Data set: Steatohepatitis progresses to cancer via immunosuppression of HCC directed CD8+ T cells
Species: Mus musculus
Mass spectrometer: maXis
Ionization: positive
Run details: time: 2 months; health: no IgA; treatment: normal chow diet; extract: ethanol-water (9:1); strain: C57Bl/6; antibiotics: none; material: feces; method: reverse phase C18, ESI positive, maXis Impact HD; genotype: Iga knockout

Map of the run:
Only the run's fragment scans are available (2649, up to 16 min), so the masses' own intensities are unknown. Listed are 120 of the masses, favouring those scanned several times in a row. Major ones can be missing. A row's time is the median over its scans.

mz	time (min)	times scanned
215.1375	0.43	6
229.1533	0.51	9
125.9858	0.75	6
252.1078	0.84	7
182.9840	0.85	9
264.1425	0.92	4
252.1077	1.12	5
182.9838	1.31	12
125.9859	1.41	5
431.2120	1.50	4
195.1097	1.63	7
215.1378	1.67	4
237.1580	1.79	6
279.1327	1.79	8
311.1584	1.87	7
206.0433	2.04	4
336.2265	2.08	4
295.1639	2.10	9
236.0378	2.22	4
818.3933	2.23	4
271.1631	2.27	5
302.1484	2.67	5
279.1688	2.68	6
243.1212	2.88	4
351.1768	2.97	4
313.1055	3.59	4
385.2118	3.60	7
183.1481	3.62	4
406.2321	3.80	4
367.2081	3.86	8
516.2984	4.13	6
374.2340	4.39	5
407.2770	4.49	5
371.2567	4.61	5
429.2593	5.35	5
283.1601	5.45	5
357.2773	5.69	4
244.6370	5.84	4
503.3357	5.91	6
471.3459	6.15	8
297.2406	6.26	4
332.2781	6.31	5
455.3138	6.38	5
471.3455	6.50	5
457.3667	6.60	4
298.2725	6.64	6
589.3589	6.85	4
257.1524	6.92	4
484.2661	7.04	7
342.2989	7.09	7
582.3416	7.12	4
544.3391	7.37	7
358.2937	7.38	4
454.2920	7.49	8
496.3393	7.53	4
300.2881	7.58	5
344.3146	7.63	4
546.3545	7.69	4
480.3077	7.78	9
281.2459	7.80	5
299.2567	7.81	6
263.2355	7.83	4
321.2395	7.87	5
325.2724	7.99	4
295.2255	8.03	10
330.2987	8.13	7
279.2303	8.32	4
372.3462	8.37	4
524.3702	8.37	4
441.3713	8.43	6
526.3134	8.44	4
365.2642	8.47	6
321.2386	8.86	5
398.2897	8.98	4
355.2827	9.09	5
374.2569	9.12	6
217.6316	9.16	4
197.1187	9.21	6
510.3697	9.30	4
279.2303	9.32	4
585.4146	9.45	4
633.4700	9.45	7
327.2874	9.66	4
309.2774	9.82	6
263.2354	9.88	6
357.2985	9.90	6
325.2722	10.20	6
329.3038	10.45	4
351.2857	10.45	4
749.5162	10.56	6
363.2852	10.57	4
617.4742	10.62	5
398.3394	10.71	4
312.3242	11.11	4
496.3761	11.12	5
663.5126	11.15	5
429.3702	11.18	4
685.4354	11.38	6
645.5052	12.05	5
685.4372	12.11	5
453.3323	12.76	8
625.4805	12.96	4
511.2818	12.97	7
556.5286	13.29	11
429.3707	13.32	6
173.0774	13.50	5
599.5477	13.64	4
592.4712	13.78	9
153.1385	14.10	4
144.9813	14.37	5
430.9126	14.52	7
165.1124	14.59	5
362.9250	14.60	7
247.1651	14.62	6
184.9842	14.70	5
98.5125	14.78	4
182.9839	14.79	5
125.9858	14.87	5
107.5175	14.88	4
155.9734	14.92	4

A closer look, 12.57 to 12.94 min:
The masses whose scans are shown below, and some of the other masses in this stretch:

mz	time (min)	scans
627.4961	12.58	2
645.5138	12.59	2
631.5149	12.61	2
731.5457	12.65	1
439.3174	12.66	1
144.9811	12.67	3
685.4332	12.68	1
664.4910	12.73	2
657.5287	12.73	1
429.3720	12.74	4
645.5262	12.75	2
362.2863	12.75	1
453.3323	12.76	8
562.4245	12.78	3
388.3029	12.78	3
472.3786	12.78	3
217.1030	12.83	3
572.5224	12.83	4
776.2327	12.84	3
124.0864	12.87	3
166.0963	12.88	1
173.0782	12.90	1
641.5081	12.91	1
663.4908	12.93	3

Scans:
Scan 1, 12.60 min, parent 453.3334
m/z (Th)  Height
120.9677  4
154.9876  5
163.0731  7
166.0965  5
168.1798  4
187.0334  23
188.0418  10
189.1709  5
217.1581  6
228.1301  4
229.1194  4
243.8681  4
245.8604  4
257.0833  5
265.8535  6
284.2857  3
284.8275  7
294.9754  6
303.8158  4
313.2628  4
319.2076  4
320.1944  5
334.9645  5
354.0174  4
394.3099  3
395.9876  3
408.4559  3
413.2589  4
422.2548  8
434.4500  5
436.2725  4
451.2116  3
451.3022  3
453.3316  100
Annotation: Tentative composition C30H45O3+. A better scan would help confirm this.

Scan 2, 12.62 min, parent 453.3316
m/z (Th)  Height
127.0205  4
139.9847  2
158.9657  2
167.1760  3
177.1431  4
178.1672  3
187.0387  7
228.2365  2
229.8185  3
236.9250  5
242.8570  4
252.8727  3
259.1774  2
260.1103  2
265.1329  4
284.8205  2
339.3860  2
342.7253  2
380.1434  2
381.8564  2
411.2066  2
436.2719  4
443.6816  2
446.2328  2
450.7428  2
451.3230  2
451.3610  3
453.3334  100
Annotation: Tentative composition C30H45O3+. A better scan would help confirm this.

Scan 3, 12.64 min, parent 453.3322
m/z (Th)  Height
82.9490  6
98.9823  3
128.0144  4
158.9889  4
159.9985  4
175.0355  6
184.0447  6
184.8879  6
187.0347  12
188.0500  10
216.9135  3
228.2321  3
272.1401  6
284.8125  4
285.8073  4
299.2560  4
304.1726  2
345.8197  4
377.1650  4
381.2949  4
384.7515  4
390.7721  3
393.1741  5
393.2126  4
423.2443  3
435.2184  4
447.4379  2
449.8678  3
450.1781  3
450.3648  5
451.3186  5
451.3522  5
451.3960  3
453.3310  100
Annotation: Tentative composition C30H45O3+. A better scan would help confirm this.

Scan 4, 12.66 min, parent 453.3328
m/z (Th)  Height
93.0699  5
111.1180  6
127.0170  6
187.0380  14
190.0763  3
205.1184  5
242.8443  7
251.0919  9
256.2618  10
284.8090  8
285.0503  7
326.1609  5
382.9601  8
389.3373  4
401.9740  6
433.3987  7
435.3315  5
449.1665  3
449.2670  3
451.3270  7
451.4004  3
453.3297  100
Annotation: Tentative composition C30H45O3+. A better scan would help confirm this.

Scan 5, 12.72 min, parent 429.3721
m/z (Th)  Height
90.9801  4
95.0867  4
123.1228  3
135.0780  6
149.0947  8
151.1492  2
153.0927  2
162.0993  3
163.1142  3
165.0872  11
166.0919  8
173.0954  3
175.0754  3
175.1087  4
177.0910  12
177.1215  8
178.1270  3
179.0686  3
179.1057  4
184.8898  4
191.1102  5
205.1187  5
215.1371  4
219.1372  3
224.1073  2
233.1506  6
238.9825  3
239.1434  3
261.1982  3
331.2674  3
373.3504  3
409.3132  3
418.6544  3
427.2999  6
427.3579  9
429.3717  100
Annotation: Tentative composition C29H49O2+.

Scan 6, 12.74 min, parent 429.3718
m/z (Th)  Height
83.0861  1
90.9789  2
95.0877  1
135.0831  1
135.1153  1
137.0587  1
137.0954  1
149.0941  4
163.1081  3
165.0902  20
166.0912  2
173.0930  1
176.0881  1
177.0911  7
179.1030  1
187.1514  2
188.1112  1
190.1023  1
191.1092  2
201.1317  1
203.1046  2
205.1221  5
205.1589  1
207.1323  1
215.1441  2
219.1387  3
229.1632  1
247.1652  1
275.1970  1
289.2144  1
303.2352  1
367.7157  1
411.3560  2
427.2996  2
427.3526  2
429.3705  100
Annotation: The ion is C29H49O2+. A better scan would help confirm this.
Peaks:
- 83.0861 C6H11+
- 135.1153 C10H15+
- 137.0587 C8H9O2+
- 137.0954 C9H13O+
- 149.0941 C10H13O+
- 165.0902 C10H13O2+
- 177.0911 C11H13O2+
- 203.1046 C13H15O2+
- 205.1221 C13H17O2+
- 205.1589 C14H21O+
- 219.1387 C14H19O2+
- 275.1970 C18H27O2+
- 289.2144 C19H29O2+
- 411.3560 C29H47O+ (H2O lost)
- 429.3705 C29H49O2+ precursor

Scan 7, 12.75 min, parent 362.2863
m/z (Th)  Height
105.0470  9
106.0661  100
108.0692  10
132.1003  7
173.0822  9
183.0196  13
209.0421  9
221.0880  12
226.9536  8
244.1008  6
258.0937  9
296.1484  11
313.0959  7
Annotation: Ranked ion formulas (unconfirmed): C19H40NO5+, score 0.13.

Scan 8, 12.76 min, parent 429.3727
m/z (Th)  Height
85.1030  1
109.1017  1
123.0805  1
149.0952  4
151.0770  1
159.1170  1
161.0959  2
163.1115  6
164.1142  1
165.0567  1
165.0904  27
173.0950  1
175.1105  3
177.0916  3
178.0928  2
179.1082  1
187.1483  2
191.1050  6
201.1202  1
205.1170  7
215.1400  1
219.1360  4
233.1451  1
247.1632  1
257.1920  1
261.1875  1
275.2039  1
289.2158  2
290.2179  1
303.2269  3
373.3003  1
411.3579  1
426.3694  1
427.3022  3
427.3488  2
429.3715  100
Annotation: The ion is C29H49O2+. A better scan would help confirm this.
Peaks:
- 149.0952 C10H13O+
- 159.1170 C12H15+
- 161.0959 C11H13O+
- 163.1115 C11H15O+
- 165.0904 C10H13O2+
- 173.0950 C12H13O+
- 175.1105 C12H15O+
- 177.0916 C11H13O2+
- 187.1483 C14H19+
- 191.1050 C12H15O2+
- 215.1400 C15H19O+
- 219.1360 C14H19O2+
- 289.2158 C19H29O2+
- 411.3579 C29H47O+ (H2O lost)
- 429.3715 C29H49O2+ precursor

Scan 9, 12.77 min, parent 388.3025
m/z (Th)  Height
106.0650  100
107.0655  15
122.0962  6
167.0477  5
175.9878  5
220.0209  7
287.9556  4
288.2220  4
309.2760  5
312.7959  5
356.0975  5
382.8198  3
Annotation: Ranked ion formulas (unconfirmed): C21H42NO5+, score 0.52. Assuming C21H42NO5+: fragment formulas: 309.2760 C20H37O2+, 122.0962 C8H12N+, 106.0650 C7H8N+.

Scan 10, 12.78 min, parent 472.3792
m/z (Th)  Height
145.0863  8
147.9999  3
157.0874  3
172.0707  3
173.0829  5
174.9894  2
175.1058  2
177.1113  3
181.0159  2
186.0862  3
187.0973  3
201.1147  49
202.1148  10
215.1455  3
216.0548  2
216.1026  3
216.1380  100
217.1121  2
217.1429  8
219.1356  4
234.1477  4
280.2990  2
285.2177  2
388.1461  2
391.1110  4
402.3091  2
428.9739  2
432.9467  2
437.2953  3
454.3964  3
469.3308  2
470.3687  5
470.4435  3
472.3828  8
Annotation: Tentative composition C30H50NO3+.
Peaks:
- 145.0863 C7H13O3+
- 216.1380 C14H18NO+

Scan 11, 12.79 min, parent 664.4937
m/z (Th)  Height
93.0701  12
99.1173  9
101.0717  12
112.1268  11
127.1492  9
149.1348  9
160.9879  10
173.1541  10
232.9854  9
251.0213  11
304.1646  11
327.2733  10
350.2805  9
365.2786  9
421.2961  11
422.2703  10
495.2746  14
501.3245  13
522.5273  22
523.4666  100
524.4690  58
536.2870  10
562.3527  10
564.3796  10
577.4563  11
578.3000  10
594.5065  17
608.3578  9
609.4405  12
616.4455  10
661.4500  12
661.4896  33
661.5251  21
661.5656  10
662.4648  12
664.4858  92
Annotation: Likely the lipid PE 30:0 (C35H70NO8P, [M+H]+). A better scan would help confirm this.
Peaks:
- 93.0701 C7H9+
- 99.1173 C7H15+
- 173.1541 C10H21O2+
- 304.1646 C14H27NO4P+
- 523.4666 C33H63O4+
- 577.4563 C32H66O6P+ (C3H5NO2 lost)
- 609.4405 C32H66O8P+ (C3H5N lost)
- 664.4858 C35H71NO8P+ precursor

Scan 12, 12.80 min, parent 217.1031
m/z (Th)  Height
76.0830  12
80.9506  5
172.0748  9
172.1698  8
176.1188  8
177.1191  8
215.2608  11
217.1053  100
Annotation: Reads as inorganic or metal-containing ion. A better scan would help confirm this.

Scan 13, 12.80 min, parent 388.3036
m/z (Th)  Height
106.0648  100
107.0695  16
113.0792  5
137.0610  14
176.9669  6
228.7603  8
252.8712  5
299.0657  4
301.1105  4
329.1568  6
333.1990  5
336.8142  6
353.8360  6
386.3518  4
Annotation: Low-mass fragments fit 106.0648 C7H8N+. Ranked ion formulas (unconfirmed): C21H42NO5+, score 0.08.

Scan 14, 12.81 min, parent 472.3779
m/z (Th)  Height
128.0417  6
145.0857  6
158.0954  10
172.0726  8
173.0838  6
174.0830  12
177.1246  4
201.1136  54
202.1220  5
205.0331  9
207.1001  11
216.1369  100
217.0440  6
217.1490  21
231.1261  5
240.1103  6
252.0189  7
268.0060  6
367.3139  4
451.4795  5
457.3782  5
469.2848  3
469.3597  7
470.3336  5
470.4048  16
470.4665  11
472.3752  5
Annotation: Tentative composition C30H50NO3+. A better scan would help confirm this.
Peaks:
- 145.0857 C7H13O3+
- 158.0954 C11H12N+
- 177.1246 C12H17O+
- 202.1220 C13H16NO+
- 207.1001 C12H15O3+
- 216.1369 C14H18NO+
- 472.3752 C30H50NO3+ precursor

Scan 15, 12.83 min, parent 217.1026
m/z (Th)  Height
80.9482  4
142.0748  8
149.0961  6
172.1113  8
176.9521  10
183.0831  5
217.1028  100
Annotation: Reads as inorganic or metal-containing ion. A better scan would help confirm this.

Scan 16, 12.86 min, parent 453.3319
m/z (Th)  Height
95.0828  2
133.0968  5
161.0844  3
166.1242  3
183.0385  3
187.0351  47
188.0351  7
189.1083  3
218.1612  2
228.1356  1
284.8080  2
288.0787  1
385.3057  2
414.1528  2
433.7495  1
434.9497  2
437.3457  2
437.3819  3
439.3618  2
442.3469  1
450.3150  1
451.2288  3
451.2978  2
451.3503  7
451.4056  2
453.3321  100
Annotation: Tentative composition C30H45O3+. A better scan would help confirm this.

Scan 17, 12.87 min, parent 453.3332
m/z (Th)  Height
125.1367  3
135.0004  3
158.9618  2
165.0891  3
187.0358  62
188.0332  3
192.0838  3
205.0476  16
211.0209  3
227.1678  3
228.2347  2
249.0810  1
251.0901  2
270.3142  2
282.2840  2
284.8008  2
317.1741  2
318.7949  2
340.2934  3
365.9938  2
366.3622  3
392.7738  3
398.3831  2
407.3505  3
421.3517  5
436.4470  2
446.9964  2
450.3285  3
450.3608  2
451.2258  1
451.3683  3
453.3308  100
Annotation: Tentative composition C30H45O3+. A better scan would help confirm this.

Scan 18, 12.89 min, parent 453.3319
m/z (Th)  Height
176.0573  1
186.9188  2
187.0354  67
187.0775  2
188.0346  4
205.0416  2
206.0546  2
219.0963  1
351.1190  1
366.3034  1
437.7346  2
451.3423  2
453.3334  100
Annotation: Tentative composition C30H45O3+. A better scan would help confirm this.

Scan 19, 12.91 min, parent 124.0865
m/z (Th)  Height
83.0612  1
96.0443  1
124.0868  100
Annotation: The ion is C6H10N3+. A better scan would help confirm this.
Peaks:
- 83.0612 C4H7N2+ (C2H3N lost)
- 124.0868 C6H10N3+ precursor

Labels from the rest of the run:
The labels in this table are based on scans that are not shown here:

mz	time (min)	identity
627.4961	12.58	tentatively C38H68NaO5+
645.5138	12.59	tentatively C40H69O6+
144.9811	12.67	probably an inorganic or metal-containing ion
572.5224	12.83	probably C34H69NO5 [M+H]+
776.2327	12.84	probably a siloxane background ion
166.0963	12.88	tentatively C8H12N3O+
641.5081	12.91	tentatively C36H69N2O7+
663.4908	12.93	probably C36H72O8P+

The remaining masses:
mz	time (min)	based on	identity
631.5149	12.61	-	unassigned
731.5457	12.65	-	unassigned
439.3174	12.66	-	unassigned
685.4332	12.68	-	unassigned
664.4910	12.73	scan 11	likely PE 30:0, C35H70NO8P [M+H]+
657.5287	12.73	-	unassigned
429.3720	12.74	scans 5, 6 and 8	tentatively C29H49O2+
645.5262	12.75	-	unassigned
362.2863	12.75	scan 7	unassigned
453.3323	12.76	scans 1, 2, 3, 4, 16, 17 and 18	tentatively C30H45O3+
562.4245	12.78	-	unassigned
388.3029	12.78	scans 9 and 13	unassigned
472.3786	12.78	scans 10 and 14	tentatively C30H50NO3+
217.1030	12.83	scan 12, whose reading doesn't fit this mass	unassigned
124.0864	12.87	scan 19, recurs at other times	probably C6H10N3+ (perhaps background, or a peak's tail)
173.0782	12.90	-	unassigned